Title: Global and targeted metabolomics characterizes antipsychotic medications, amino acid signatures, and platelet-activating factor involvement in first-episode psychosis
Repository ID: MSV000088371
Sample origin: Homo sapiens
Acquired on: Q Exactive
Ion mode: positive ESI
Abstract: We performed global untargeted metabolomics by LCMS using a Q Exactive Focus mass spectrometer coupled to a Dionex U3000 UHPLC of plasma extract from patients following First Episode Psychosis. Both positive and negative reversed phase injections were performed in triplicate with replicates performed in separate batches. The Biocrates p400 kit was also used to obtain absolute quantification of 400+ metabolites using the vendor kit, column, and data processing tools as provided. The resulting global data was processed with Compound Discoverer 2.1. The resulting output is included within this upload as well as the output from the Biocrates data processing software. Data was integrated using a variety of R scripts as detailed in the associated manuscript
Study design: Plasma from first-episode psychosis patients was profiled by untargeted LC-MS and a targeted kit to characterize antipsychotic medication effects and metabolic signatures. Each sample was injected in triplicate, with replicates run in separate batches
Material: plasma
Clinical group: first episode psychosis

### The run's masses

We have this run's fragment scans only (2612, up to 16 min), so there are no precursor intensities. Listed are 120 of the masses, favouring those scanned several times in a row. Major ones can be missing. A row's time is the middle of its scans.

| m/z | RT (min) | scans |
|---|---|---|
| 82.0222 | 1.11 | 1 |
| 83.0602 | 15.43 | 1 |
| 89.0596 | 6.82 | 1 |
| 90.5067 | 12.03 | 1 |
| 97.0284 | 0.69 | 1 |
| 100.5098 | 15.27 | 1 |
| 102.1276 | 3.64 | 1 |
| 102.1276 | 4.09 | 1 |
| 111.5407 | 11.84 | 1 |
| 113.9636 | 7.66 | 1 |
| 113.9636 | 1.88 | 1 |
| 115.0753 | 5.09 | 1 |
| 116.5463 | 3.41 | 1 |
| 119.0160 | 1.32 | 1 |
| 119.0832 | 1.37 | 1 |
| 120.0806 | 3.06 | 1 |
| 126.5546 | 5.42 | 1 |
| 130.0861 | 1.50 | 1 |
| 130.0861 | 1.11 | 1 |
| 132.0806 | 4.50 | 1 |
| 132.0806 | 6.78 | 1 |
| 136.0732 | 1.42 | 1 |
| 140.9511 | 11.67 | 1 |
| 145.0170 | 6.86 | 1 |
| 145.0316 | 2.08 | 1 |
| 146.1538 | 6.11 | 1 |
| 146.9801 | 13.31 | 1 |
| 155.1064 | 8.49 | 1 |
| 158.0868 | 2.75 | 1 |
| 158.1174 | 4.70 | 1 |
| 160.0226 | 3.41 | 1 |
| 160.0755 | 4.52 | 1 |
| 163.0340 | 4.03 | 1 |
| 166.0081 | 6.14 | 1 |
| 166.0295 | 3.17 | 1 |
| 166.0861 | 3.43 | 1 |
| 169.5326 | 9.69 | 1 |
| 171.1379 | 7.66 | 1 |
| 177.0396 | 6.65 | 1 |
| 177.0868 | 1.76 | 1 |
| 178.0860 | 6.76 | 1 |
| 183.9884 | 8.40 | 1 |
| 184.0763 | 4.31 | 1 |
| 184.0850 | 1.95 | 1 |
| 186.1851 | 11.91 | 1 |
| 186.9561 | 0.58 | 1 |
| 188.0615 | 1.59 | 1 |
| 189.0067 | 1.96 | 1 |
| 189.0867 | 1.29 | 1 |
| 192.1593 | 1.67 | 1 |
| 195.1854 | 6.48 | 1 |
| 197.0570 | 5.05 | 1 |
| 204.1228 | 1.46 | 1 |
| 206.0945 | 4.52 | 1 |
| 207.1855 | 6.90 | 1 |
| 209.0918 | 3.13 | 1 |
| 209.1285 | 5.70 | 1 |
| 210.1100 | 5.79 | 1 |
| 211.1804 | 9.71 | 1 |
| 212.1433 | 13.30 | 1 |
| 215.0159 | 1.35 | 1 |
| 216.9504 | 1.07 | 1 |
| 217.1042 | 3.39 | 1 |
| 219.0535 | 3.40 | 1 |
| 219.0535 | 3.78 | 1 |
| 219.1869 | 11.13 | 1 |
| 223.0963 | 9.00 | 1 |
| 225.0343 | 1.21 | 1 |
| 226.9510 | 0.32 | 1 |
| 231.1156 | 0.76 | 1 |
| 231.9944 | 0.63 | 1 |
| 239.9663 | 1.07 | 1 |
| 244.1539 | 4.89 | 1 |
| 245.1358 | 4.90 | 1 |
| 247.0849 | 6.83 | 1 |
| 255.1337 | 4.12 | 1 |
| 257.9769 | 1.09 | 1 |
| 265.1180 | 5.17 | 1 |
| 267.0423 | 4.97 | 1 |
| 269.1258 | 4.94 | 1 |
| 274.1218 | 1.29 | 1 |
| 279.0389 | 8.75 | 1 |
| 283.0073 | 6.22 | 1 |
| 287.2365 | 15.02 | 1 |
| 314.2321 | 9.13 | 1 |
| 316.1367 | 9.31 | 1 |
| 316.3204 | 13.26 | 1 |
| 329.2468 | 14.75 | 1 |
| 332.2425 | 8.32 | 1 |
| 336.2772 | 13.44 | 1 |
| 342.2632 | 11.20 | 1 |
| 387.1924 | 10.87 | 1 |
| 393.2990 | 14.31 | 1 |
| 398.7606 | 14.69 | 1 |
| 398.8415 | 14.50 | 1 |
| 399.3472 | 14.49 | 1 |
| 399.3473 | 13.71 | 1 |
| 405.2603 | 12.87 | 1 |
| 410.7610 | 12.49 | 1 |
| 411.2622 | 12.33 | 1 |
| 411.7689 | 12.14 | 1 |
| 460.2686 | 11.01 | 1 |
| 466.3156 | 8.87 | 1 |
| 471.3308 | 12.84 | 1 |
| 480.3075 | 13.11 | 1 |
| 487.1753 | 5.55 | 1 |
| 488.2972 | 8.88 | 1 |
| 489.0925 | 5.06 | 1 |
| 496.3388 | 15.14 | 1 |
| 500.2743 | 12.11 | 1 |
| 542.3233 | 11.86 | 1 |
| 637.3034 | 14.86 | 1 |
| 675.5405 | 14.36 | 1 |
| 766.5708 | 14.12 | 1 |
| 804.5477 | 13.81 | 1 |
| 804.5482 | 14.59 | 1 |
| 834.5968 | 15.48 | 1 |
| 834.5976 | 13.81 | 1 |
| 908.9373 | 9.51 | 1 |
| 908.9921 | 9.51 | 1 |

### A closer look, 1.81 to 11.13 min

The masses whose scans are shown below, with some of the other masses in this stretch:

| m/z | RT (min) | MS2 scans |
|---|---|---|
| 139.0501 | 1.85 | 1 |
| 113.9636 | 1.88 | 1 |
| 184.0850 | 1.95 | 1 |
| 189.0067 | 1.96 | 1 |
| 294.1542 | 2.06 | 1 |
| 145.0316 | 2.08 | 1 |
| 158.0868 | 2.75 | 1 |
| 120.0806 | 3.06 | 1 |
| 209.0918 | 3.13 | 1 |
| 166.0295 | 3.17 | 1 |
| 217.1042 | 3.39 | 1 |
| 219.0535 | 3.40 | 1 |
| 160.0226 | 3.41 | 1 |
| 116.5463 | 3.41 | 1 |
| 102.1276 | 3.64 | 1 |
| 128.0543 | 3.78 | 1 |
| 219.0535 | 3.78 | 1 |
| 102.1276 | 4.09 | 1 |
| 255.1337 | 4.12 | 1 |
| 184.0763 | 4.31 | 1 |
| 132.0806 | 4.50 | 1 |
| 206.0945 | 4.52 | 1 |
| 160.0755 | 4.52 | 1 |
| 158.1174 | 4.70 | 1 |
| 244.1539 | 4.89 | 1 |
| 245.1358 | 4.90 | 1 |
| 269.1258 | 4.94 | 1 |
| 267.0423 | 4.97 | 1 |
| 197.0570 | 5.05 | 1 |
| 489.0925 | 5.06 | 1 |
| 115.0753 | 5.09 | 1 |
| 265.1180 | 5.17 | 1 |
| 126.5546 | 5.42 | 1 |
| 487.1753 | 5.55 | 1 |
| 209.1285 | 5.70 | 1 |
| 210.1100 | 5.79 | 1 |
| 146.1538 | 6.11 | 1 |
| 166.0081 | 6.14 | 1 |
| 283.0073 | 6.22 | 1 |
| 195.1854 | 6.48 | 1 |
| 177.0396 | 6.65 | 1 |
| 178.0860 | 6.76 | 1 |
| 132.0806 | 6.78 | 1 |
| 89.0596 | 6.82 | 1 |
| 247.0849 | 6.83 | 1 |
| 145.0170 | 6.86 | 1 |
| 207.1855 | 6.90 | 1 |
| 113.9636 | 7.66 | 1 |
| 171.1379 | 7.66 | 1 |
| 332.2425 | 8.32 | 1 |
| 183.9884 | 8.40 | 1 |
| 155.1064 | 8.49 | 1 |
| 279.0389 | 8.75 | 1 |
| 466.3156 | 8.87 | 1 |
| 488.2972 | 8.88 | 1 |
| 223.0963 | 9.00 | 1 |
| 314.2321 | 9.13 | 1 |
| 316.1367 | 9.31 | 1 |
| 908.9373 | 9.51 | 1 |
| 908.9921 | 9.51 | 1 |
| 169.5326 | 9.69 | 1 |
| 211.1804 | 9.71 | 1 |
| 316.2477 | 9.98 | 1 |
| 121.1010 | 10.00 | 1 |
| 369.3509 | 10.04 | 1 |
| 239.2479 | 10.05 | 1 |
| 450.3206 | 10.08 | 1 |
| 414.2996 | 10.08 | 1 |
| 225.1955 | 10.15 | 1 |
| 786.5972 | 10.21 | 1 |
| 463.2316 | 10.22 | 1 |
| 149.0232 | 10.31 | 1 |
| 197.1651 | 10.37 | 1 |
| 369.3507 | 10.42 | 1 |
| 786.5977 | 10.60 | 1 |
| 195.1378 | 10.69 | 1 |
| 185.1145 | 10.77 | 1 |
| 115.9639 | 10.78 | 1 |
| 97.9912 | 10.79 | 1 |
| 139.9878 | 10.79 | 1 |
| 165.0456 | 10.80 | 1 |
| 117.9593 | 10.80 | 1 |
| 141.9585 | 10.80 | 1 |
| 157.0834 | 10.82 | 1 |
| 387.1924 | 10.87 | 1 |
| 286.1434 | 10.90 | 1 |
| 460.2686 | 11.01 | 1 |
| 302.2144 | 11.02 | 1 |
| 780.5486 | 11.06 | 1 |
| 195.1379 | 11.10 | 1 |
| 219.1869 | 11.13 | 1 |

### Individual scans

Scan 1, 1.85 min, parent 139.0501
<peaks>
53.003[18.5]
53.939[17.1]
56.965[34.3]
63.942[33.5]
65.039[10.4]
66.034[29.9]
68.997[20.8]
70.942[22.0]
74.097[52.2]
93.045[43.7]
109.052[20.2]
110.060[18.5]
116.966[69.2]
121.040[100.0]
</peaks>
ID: Likely formula C6H6N2O2 ([M+H]+, ion C6H7N2O2+). Much of the strong signal is not assigned to this ion.

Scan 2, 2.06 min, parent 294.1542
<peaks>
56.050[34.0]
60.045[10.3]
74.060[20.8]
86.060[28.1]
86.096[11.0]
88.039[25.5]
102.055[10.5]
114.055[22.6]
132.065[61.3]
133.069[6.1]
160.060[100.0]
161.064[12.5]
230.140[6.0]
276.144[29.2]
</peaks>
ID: Likely formula C12H23NO7 ([M+H]+, ion C12H24NO7+). Estimated probability 0.72. Class: Carboxylic acids and derivatives.
Annotated peaks: 56.050 C3H6N+ | 60.045 C2H6NO+ | 74.060 C3H8NO+ | 86.060 C4H8NO+ | 86.096 C5H12N+ | 88.039 C3H6NO2+ | 102.055 C4H8NO2+ | 114.055 C5H8NO2+ | 132.065 C5H10NO3+ | 160.060 C6H10NO4+ | 230.140 C11H20NO4+ loss of CH2O2 + H2O | 276.144 C12H22NO6+ loss of H2O

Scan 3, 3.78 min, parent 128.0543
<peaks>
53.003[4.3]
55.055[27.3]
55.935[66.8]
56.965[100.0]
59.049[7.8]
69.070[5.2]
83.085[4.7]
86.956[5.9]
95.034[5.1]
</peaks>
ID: Small ions: 69.070 C5H9+, 59.049 C3H7O+, 55.055 C4H7+.

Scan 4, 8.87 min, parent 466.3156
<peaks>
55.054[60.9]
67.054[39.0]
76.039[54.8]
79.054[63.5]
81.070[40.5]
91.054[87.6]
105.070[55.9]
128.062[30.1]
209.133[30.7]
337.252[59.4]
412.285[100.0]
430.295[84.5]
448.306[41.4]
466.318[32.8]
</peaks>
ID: Tentatively glycocholic acid, CC(CCC(=O)NCC(=O)O)C1CCC2C3C(O)CC4CC(O)CCC4(C)C3CC(O)C12C (C26H43NO6, [M+H]+). Estimated probability 0.64.
Ranked candidates for C26H43NO6 [M+H]+: glycocholic acid, CC(CCC(=O)NCC(=O)O)C1CCC2C3C(O)CC4CC(O)CCC4(C)C3CC(O)C12C (0.64) | CC(CCC(=O)NCC(=O)O)C1CCC2C3(O)CCC4CC(O)CCC4(C)C3CC(O)C12C (0.11) | CC(CCC(=O)NCC(=O)O)C1CCC2C3CC(O)C4C(O)CCCC4(C)C3CC(O)C12C (0.03) | not listed (0.22)
Annotated peaks: 55.054 C4H7+ | 67.054 C5H7+ | 76.039 C2H6NO2+ | 79.054 C6H7+ | 81.070 C6H9+ | 91.054 C7H7+ | 105.070 C8H9+ | 128.062 C10H8+• | 209.133 C16H17+ | 337.252 C24H33O+ | 412.285 C26H38NO3+ loss of 3 H2O | 430.295 C26H40NO4+ loss of 2 H2O | 448.306 C26H42NO5+ loss of H2O | 466.318 precursor

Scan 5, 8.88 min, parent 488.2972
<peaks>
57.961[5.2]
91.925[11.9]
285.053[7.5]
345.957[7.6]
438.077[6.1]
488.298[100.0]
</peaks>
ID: Appears at about the same time as scan 4, and together they fit one molecule, C26H43NO6, as [M+H]+ there and [M+Na]+ here. The ion is then C26H43NNaO6+.

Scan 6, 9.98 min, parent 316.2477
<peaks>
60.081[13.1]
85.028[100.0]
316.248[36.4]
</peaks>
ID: CAR 10:0, C17H33NO4, [M+H]+ (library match).
Annotated peaks: 60.081 C3H10N+ | 85.028 C4H5O2+ | 316.248 precursor

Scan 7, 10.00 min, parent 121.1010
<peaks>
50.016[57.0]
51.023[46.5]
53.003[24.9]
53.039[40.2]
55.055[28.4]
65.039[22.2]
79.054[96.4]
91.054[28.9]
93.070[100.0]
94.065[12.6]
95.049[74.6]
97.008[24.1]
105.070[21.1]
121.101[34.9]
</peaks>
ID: Composition C9H13+; not identified further. Estimated probability 0.99.
Ranked candidates for C9H14O [M+H-H2O]+: 5-prop-1-en-2-ylcyclohex-2-en-1-ol, C=C(C)C1CC=CC(O)C1 (0.08) | cyclonona-2,6-dien-1-ol, OC1C=CCCC=CCC1 (0.05) | 2,6-dimethylhept-5-en-3-yn-2-ol, CC(C)=CC#CC(C)(C)O (0.05) | 2-methylocta-3,5,7-trien-2-ol, C=CC=CC=CC(C)(C)O (0.05) | nona-3,5,7-trien-2-ol, CC=CC=CC=CC(C)O (0.05) | not listed (0.72)
Annotated peaks: 50.016 C4H2+• | 51.023 C4H3+ loss of C5H10 | 53.039 C4H5+ loss of C5H8 | 55.055 C4H7+ loss of C5H6 | 65.039 C5H5+ loss of C4H8 | 79.054 C6H7+ loss of C3H6 | 91.054 C7H7+ loss of C2H6 | 93.070 C7H9+ loss of C2H4 | 105.070 C8H9+ loss of CH4 | 121.101 precursor

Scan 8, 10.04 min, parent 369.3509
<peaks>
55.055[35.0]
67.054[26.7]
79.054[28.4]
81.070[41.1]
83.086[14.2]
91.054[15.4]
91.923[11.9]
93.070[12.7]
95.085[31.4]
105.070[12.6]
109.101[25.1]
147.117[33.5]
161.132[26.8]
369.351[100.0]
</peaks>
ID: Composition C27H45+; not identified further. Estimated probability 1.00.
Ranked candidates: Cholestan-3-One, CC(C)CCCC(C)C1CCC2C3CCC4CC(=O)CCC4(C)C3CCC12C as [M+H-H2O]+ (0.18) | 5-beta-cholestan-3-beta,6-beta-diol, CC(C)CCCC(C)C1CCC2C3CC(O)C4CC(O)CCC4(C)C3CCC12C as [M+H-2H2O]+ (0.07) | 5beta-cholestane-3alpha,7alpha-diol, CC(C)CCCC(C)C1CCC2C3C(O)CC4CC(O)CCC4(C)C3CCC12C as [M+H-2H2O]+ (0.06) | 5alpha-Hydroxycholesterol, CC(C)CCCC(C)C1CCC2C3CCC4(O)CC(O)CCC4(C)C3CCC12C as [M+H-2H2O]+ (0.06) | CC(C)CCCC(C)C1CCC2C3CCC4CC(O)CC(O)C4(C)C3CCC12C as [M+H-2H2O]+ (0.05) | not listed (0.58)
Annotated peaks: 55.055 C4H7+ | 67.054 C5H7+ | 79.054 C6H7+ | 81.070 C6H9+ | 83.086 C6H11+ | 91.054 C7H7+ | 93.070 C7H9+ | 95.085 C7H11+ | 105.070 C8H9+ | 109.101 C8H13+ | 147.117 C11H15+ | 161.132 C12H17+ | 369.351 precursor

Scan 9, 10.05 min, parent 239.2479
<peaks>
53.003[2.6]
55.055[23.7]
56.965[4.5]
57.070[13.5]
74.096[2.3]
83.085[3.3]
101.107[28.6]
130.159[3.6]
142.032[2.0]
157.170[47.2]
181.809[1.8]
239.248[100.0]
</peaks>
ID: Likely formula C15H30N2 ([M+H]+, ion C15H31N2+). Estimated probability 0.82. Class: Organonitrogen compounds.
Ranked candidates for C15H30N2 [M+H]+: CCCCN(C=NC1CCCCC1)CCCC (in silico) (0.18) | not listed (0.82)
Annotated peaks: 55.055 C4H7+ | 57.070 C4H9+ | 74.096 C4H12N+ | 83.085 C6H11+ | 101.107 C5H13N2+ | 130.159 C8H20N+ | 157.170 C9H21N2+ loss of C6H10 | 239.248 precursor

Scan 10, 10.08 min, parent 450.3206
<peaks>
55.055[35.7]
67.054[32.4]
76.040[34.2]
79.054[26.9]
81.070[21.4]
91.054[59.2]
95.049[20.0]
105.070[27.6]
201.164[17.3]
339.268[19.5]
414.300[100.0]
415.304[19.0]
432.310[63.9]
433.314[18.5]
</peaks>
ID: [M+H]+ of C26H43NO5. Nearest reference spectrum Glycoursodeoxycholic acid, C(NC(=O)CCC(C)C1CCC2C3C(O)CC4CC(O)CCC4(C)C3CCC12C)C(=O)O; the fit is partial, so an isomer is as likely. Could also be glycodeoxycholic acid (CC(CCC(=O)NCC(=O)O)C1CCC2C3CCC4CC(O)CCC4(C)C3CC(O)C12C).
Annotated peaks: 55.055 C4H7+ | 67.054 C5H7+ | 76.040 C2H6NO2+ | 79.054 C6H7+ | 81.070 C6H9+ | 91.054 C7H7+ | 105.070 C8H9+ | 201.164 C15H21+ | 339.268 C24H35O+ | 414.300 C26H40NO3+ loss of 2 H2O | 432.310 C26H42NO4+ loss of H2O

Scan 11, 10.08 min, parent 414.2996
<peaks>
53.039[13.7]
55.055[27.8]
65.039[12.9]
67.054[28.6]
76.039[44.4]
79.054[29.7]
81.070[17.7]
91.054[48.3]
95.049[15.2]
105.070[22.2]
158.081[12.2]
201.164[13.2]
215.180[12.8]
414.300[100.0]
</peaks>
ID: Appears at about the same time as scan 10, and together they fit one molecule, C26H43NO5, as [M+H]+ there and [M+H-2H2O]+ here. So this ion is probably C26H40NO3+.
Annotated peaks: 53.039 C4H5+ | 55.055 C4H7+ | 65.039 C5H5+ | 67.054 C5H7+ | 76.039 C2H6NO2+ | 79.054 C6H7+ | 81.070 C6H9+ | 91.054 C7H7+ | 95.049 C6H7O+ | 105.070 C8H9+ | 158.081 C7H12NO3+ | 201.164 C15H21+ | 215.180 C16H23+ | 414.300 precursor

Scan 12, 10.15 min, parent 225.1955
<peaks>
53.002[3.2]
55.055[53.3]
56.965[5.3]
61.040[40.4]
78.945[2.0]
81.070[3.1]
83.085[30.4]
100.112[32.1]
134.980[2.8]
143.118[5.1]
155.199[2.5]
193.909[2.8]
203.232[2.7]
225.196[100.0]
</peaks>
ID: Putatively Dicyclohexylurea (C13H24N2O, [M+H]+): C1CCCC(NC(=O)NC2CCCCC2)C1.
Annotated peaks: 55.055 C4H7+ | 83.085 C6H11+ | 100.112 C6H14N+ | 143.118 C7H15N2O+ loss of C6H10 | 225.196 precursor

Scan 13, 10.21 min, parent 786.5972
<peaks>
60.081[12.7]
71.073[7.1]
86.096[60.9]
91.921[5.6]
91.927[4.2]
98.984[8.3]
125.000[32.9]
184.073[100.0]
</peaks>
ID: Fragments are those of a phosphatidylcholine. Mass fits PC 36:2, C44H84NO8P, as [M+H]+.
Annotated peaks: 60.081 C3H10N+ | 86.096 C5H12N+ | 98.984 H4O4P+ | 125.000 C2H6O4P+ | 184.073 C5H15NO4P+

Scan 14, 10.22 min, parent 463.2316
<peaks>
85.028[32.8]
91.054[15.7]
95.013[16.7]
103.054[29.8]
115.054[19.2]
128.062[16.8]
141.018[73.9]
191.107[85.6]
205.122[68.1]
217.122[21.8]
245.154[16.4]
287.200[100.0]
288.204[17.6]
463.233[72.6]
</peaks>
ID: Composition C25H35O8+; not identified further. Estimated probability 0.98.
Annotated peaks: 85.028 C4H5O2+ | 91.054 C7H7+ | 95.013 C5H3O2+ | 103.054 C8H7+ | 115.054 C9H7+ | 128.062 C10H8+• | 141.018 C6H5O4+ | 191.107 C12H15O2+ | 205.122 C13H17O2+ | 217.122 C14H17O2+ | 245.154 C16H21O2+ | 287.200 C19H27O2+ | 463.233 precursor

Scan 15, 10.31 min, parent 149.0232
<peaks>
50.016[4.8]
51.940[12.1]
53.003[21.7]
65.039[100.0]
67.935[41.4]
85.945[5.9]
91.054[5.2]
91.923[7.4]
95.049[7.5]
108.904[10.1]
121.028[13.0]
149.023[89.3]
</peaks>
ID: Composition C8H5O3+; not identified further. Estimated probability 1.00.
Annotated peaks: 53.003 C3HO+ loss of C5H4O2 | 65.039 C5H5+ loss of C3O3 | 121.028 C7H5O2+ loss of CO | 149.023 precursor

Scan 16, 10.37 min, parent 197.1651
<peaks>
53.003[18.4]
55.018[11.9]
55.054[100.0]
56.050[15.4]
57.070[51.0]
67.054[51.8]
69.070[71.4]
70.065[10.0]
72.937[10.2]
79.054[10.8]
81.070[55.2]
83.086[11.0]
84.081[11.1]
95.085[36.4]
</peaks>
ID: Best ion formula, uncertain: C11H21N2O+. Estimated probability 0.88.
Annotated peaks: 53.003 C3HO+ | 55.018 C3H3O+ | 55.054 C4H7+ | 56.050 C3H6N+ | 57.070 C4H9+ | 67.054 C5H7+ | 69.070 C5H9+ | 70.065 C4H8N+ | 79.054 C6H7+ | 81.070 C6H9+ | 83.086 C6H11+ | 84.081 C5H10N+ | 95.085 C7H11+

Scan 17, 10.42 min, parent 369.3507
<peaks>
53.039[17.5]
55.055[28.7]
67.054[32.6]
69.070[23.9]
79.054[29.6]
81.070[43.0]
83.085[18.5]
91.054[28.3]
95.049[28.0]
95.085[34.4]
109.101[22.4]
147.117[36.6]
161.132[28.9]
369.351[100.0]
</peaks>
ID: Composition C27H45+; not identified further. Estimated probability 1.00. Class: Steroids and steroid derivatives.
Ranked candidates: Cholestan-3-One, CC(C)CCCC(C)C1CCC2C3CCC4CC(=O)CCC4(C)C3CCC12C as [M+H-H2O]+ (0.18) | 5-beta-cholestan-3-beta,6-beta-diol, CC(C)CCCC(C)C1CCC2C3CC(O)C4CC(O)CCC4(C)C3CCC12C as [M+H-2H2O]+ (0.07) | 5beta-cholestane-3alpha,7alpha-diol, CC(C)CCCC(C)C1CCC2C3C(O)CC4CC(O)CCC4(C)C3CCC12C as [M+H-2H2O]+ (0.06) | 5alpha-Hydroxycholesterol, CC(C)CCCC(C)C1CCC2C3CCC4(O)CC(O)CCC4(C)C3CCC12C as [M+H-2H2O]+ (0.06) | CC(C)CCCC(C)C1CCC2C3CCC4CC(O)CC(O)C4(C)C3CCC12C as [M+H-2H2O]+ (0.05) | not listed (0.58)
Annotated peaks: 53.039 C4H5+ | 55.055 C4H7+ | 67.054 C5H7+ | 69.070 C5H9+ | 79.054 C6H7+ | 81.070 C6H9+ | 83.085 C6H11+ | 91.054 C7H7+ | 95.085 C7H11+ | 109.101 C8H13+ | 147.117 C11H15+ | 161.132 C12H17+ | 369.351 precursor

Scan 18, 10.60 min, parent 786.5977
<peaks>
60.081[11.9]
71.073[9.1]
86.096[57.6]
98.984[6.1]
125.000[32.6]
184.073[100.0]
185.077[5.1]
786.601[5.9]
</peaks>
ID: PC 36:2, C44H84NO8P, [M+H]+; phosphatidylcholine by its class-specific fragments.
Annotated peaks: 60.081 C3H10N+ | 86.096 C5H12N+ | 98.984 H4O4P+ | 125.000 C2H6O4P+ | 184.073 C5H15NO4P+ | 786.601 precursor

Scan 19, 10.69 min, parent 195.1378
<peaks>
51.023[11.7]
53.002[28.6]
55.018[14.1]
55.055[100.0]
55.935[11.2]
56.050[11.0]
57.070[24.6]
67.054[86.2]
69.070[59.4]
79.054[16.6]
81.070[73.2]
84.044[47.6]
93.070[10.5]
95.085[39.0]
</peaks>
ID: Composition C12H19O2+; not identified further. Estimated probability 1.00.
Annotated peaks: 51.023 C4H3+ | 53.002 C3HO+ | 55.018 C3H3O+ | 55.055 C4H7+ | 57.070 C4H9+ | 67.054 C5H7+ | 69.070 C5H9+ | 79.054 C6H7+ | 81.070 C6H9+ | 93.070 C7H9+ | 95.085 C7H11+

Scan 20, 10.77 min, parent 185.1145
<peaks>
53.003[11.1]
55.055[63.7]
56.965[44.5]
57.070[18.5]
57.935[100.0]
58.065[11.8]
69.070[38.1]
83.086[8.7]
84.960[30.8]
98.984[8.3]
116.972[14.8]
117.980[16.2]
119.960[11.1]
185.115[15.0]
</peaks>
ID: Small ions: 57.070 C4H9+.

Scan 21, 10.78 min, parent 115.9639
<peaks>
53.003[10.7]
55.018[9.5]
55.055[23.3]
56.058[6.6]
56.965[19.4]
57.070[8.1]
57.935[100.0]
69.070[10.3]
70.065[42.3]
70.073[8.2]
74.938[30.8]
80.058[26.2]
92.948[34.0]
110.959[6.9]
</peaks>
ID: Reads as nickel adduct ion (NiC2H4NO+). Estimated probability 0.51.

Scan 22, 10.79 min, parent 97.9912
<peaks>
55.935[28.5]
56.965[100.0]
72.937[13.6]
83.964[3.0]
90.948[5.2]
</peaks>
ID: Likely inorganic or metal-containing ion. Estimated probability 0.80.

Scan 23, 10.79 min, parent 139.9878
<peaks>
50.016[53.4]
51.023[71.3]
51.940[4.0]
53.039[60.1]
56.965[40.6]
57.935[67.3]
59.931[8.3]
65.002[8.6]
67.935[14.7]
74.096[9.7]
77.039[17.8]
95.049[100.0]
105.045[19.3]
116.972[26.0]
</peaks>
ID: No annotation.

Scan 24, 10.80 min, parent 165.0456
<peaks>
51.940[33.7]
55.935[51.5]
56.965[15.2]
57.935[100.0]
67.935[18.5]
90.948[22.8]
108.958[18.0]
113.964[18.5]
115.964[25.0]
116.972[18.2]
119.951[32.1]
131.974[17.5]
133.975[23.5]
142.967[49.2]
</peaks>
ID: No annotation.

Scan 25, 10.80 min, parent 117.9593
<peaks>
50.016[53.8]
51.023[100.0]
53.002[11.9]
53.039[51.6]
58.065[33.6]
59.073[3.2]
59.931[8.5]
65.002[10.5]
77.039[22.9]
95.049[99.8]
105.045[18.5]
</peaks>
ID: No confident match or formula.

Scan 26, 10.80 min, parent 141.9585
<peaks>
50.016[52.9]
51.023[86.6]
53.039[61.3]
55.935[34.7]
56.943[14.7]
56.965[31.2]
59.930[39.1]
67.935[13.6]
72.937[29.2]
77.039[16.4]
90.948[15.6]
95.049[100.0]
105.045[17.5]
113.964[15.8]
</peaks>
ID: Reads as iron adduct ion (FeC3H4NO2+). Estimated probability 0.97.

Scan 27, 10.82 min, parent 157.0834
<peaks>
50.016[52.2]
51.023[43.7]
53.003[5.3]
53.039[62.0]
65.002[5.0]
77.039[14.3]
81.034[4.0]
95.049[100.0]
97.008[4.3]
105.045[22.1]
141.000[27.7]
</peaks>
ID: Candidate ion formulas, none certain: C6H14NaO3+ 0.13.

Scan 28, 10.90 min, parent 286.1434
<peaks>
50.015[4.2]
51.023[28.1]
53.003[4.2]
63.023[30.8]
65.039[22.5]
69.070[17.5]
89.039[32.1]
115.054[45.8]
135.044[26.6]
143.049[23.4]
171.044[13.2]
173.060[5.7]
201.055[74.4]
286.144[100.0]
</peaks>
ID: C17H19NO3, [M+H]+: Piperine or an isomer (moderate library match). O=C(C=CC=Cc1ccc2c(c1)OCO2)N1CCCCC1.
Annotated peaks: 69.070 C5H9+ | 89.039 C7H5+ | 115.054 C9H7+ | 135.044 C8H7O2+ | 143.049 C10H7O+ | 171.044 C11H7O2+ | 173.060 C11H9O2+ | 201.055 C12H9O3+ loss of C5H11N | 286.144 precursor

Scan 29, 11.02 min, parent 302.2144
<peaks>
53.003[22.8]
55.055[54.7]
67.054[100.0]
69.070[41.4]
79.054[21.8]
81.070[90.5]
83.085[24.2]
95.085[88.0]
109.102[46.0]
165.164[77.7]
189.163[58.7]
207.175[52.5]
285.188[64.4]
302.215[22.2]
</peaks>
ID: Best ion formula, uncertain: C16H32NO2S+. Estimated probability 0.81.
Annotated peaks: 53.003 C3HO+ | 55.055 C4H7+ | 67.054 C5H7+ | 69.070 C5H9+ | 79.054 C6H7+ | 81.070 C6H9+ | 83.085 C6H11+ | 95.085 C7H11+ | 109.102 C8H13+ | 165.164 C12H21+ | 189.163 C14H21+ | 207.175 C14H23O+ | 285.188 C16H29O2S+ loss of NH3 | 302.215 precursor

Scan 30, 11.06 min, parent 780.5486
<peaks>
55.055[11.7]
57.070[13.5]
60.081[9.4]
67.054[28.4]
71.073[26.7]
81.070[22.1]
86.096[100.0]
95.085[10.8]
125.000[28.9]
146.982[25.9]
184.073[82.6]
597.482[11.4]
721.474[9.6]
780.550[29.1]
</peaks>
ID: [M+Na]+ of PC 34:2, C42H80NO8P. Another ion of the same compound would help confirm this. Estimated probability 0.90.
Annotated peaks: 55.055 C4H7+ | 57.070 C4H9+ | 60.081 C3H10N+ | 67.054 C5H7+ | 81.070 C6H9+ | 86.096 C5H12N+ | 95.085 C7H11+ | 146.982 C2H5NaO4P+ | 780.550 precursor

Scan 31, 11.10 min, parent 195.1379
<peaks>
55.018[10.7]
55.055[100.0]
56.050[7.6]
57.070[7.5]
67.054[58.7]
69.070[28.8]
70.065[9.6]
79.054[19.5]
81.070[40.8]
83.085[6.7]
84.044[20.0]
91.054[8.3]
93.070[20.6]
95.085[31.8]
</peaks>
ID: Composition C12H19O2+; not identified further. Estimated probability 1.00.
Annotated peaks: 55.018 C3H3O+ | 55.055 C4H7+ | 57.070 C4H9+ | 67.054 C5H7+ | 69.070 C5H9+ | 79.054 C6H7+ | 81.070 C6H9+ | 83.085 C6H11+ | 91.054 C7H7+ | 93.070 C7H9+ | 95.085 C7H11+

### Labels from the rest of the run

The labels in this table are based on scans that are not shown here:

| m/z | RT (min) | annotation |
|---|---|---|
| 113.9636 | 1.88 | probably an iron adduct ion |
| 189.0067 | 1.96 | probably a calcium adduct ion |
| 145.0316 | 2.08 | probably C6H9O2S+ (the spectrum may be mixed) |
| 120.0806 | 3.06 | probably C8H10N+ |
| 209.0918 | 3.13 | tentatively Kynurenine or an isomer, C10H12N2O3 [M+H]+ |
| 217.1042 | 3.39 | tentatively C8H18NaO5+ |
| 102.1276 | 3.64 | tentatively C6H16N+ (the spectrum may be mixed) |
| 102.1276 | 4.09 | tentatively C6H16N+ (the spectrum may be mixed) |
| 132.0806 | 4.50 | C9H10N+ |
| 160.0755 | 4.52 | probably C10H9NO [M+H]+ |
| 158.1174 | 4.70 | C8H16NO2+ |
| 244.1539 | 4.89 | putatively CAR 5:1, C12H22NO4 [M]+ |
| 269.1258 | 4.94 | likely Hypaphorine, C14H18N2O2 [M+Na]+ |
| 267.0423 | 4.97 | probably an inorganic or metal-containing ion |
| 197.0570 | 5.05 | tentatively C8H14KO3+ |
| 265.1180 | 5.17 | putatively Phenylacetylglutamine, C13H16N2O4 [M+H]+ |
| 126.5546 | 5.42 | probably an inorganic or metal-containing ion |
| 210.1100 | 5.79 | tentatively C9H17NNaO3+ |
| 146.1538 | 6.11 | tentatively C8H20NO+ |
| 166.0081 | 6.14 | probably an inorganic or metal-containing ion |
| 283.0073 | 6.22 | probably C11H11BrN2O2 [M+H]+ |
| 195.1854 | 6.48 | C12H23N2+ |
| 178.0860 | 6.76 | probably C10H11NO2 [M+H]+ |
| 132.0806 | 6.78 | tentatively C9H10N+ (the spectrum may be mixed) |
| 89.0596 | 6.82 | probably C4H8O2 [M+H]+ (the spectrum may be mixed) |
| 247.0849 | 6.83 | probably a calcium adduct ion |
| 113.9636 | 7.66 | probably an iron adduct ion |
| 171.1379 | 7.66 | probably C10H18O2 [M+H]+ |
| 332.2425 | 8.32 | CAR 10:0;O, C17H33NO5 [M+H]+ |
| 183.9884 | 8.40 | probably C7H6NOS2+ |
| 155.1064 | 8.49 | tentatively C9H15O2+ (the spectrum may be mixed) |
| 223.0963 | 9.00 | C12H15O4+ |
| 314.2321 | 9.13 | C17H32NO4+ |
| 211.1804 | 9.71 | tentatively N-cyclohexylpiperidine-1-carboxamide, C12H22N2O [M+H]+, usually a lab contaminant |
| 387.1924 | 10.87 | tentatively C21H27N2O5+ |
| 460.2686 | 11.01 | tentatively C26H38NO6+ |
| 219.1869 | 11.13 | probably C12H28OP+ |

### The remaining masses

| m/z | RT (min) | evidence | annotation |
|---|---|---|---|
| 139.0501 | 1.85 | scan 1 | probably C6H6N2O2 [M+H]+ (the spectrum may be mixed) |
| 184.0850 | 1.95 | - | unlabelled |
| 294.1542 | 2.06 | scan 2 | probably C12H23NO7 [M+H]+ |
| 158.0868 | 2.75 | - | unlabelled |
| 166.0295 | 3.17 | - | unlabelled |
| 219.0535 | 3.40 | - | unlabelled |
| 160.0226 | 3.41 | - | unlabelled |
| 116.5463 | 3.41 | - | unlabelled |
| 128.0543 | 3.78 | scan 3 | unlabelled |
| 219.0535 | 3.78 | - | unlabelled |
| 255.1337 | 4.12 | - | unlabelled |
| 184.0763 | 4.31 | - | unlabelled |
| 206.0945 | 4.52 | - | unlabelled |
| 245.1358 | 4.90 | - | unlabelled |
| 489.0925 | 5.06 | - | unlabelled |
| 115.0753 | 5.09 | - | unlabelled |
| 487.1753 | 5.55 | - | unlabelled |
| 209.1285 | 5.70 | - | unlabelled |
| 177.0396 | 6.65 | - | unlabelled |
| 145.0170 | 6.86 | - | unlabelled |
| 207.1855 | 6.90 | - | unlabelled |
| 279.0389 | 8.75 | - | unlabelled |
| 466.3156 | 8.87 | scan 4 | tentatively glycocholic acid, C26H43NO6 [M+H]+ |
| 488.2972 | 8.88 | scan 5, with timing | probably [M+Na]+ of the molecule that gives 466.3156 (tentatively glycocholic acid) |
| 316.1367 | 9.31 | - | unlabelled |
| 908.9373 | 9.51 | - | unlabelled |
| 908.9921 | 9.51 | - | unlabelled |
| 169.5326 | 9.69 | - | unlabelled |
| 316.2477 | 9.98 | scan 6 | putatively CAR 10:0, C17H33NO4 [M+H]+ |
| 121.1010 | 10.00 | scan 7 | C9H13+ |
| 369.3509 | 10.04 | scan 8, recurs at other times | C27H45+ (perhaps background, or a peak's tail) |
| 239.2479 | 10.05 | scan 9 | probably C15H30N2 [M+H]+ |
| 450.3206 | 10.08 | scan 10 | tentatively Glycoursodeoxycholic acid or an isomer, C26H43NO5 [M+H]+ |
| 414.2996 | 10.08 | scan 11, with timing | probably [M+H-2H2O]+ of the molecule that gives 450.3206 (tentatively Glycoursodeoxycholic acid or an isomer) |
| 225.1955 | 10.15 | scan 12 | putatively Dicyclohexylurea, C13H24N2O [M+H]+, usually a lab contaminant |
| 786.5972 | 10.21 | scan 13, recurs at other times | PC 36:2, C44H84NO8P [M+H]+ (perhaps background, or a peak's tail) |
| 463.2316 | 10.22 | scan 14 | C25H35O8+ |
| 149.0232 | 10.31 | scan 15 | C8H5O3+ |
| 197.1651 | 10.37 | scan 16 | tentatively C11H21N2O+ |
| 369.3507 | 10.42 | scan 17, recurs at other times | C27H45+ (perhaps background, or a peak's tail) |
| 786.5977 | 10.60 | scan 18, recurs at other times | PC 36:2, C44H84NO8P [M+H]+ (perhaps background, or a peak's tail) |
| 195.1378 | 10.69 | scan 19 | C12H19O2+ |
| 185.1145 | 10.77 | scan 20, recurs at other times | unlabelled (perhaps background, or a peak's tail) |
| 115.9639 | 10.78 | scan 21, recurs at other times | probably a nickel adduct ion (perhaps background, or a peak's tail) |
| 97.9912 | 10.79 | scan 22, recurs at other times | probably an inorganic or metal-containing ion (perhaps background, or a peak's tail) |
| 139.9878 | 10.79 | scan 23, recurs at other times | unlabelled (perhaps background, or a peak's tail) |
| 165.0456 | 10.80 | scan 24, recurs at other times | unlabelled (perhaps background, or a peak's tail) |
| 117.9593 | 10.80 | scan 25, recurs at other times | unlabelled (perhaps background, or a peak's tail) |
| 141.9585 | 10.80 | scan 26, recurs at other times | probably an iron adduct ion (perhaps background, or a peak's tail) |
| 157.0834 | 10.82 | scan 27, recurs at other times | unlabelled (perhaps background, or a peak's tail) |
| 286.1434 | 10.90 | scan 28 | tentatively Piperine or an isomer, C17H19NO3 [M+H]+ |
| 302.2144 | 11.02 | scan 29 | tentatively C16H32NO2S+ |
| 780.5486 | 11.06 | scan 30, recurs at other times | likely PC 34:2, C42H80NO8P [M+Na]+ (perhaps background, or a peak's tail) |
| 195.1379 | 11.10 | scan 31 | C12H19O2+ |

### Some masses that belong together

- At 8.87 min, 2 masses probably come from one molecule, tentatively glycocholic acid (C26H43NO6): 466.3156 [M+H]+ and 488.2972 [M+Na]+.
- At 10.08 min, 2 masses probably come from one molecule, tentatively Glycoursodeoxycholic acid or an isomer (C26H43NO5): 450.3206 [M+H]+ and 414.2996 [M+H-2H2O]+.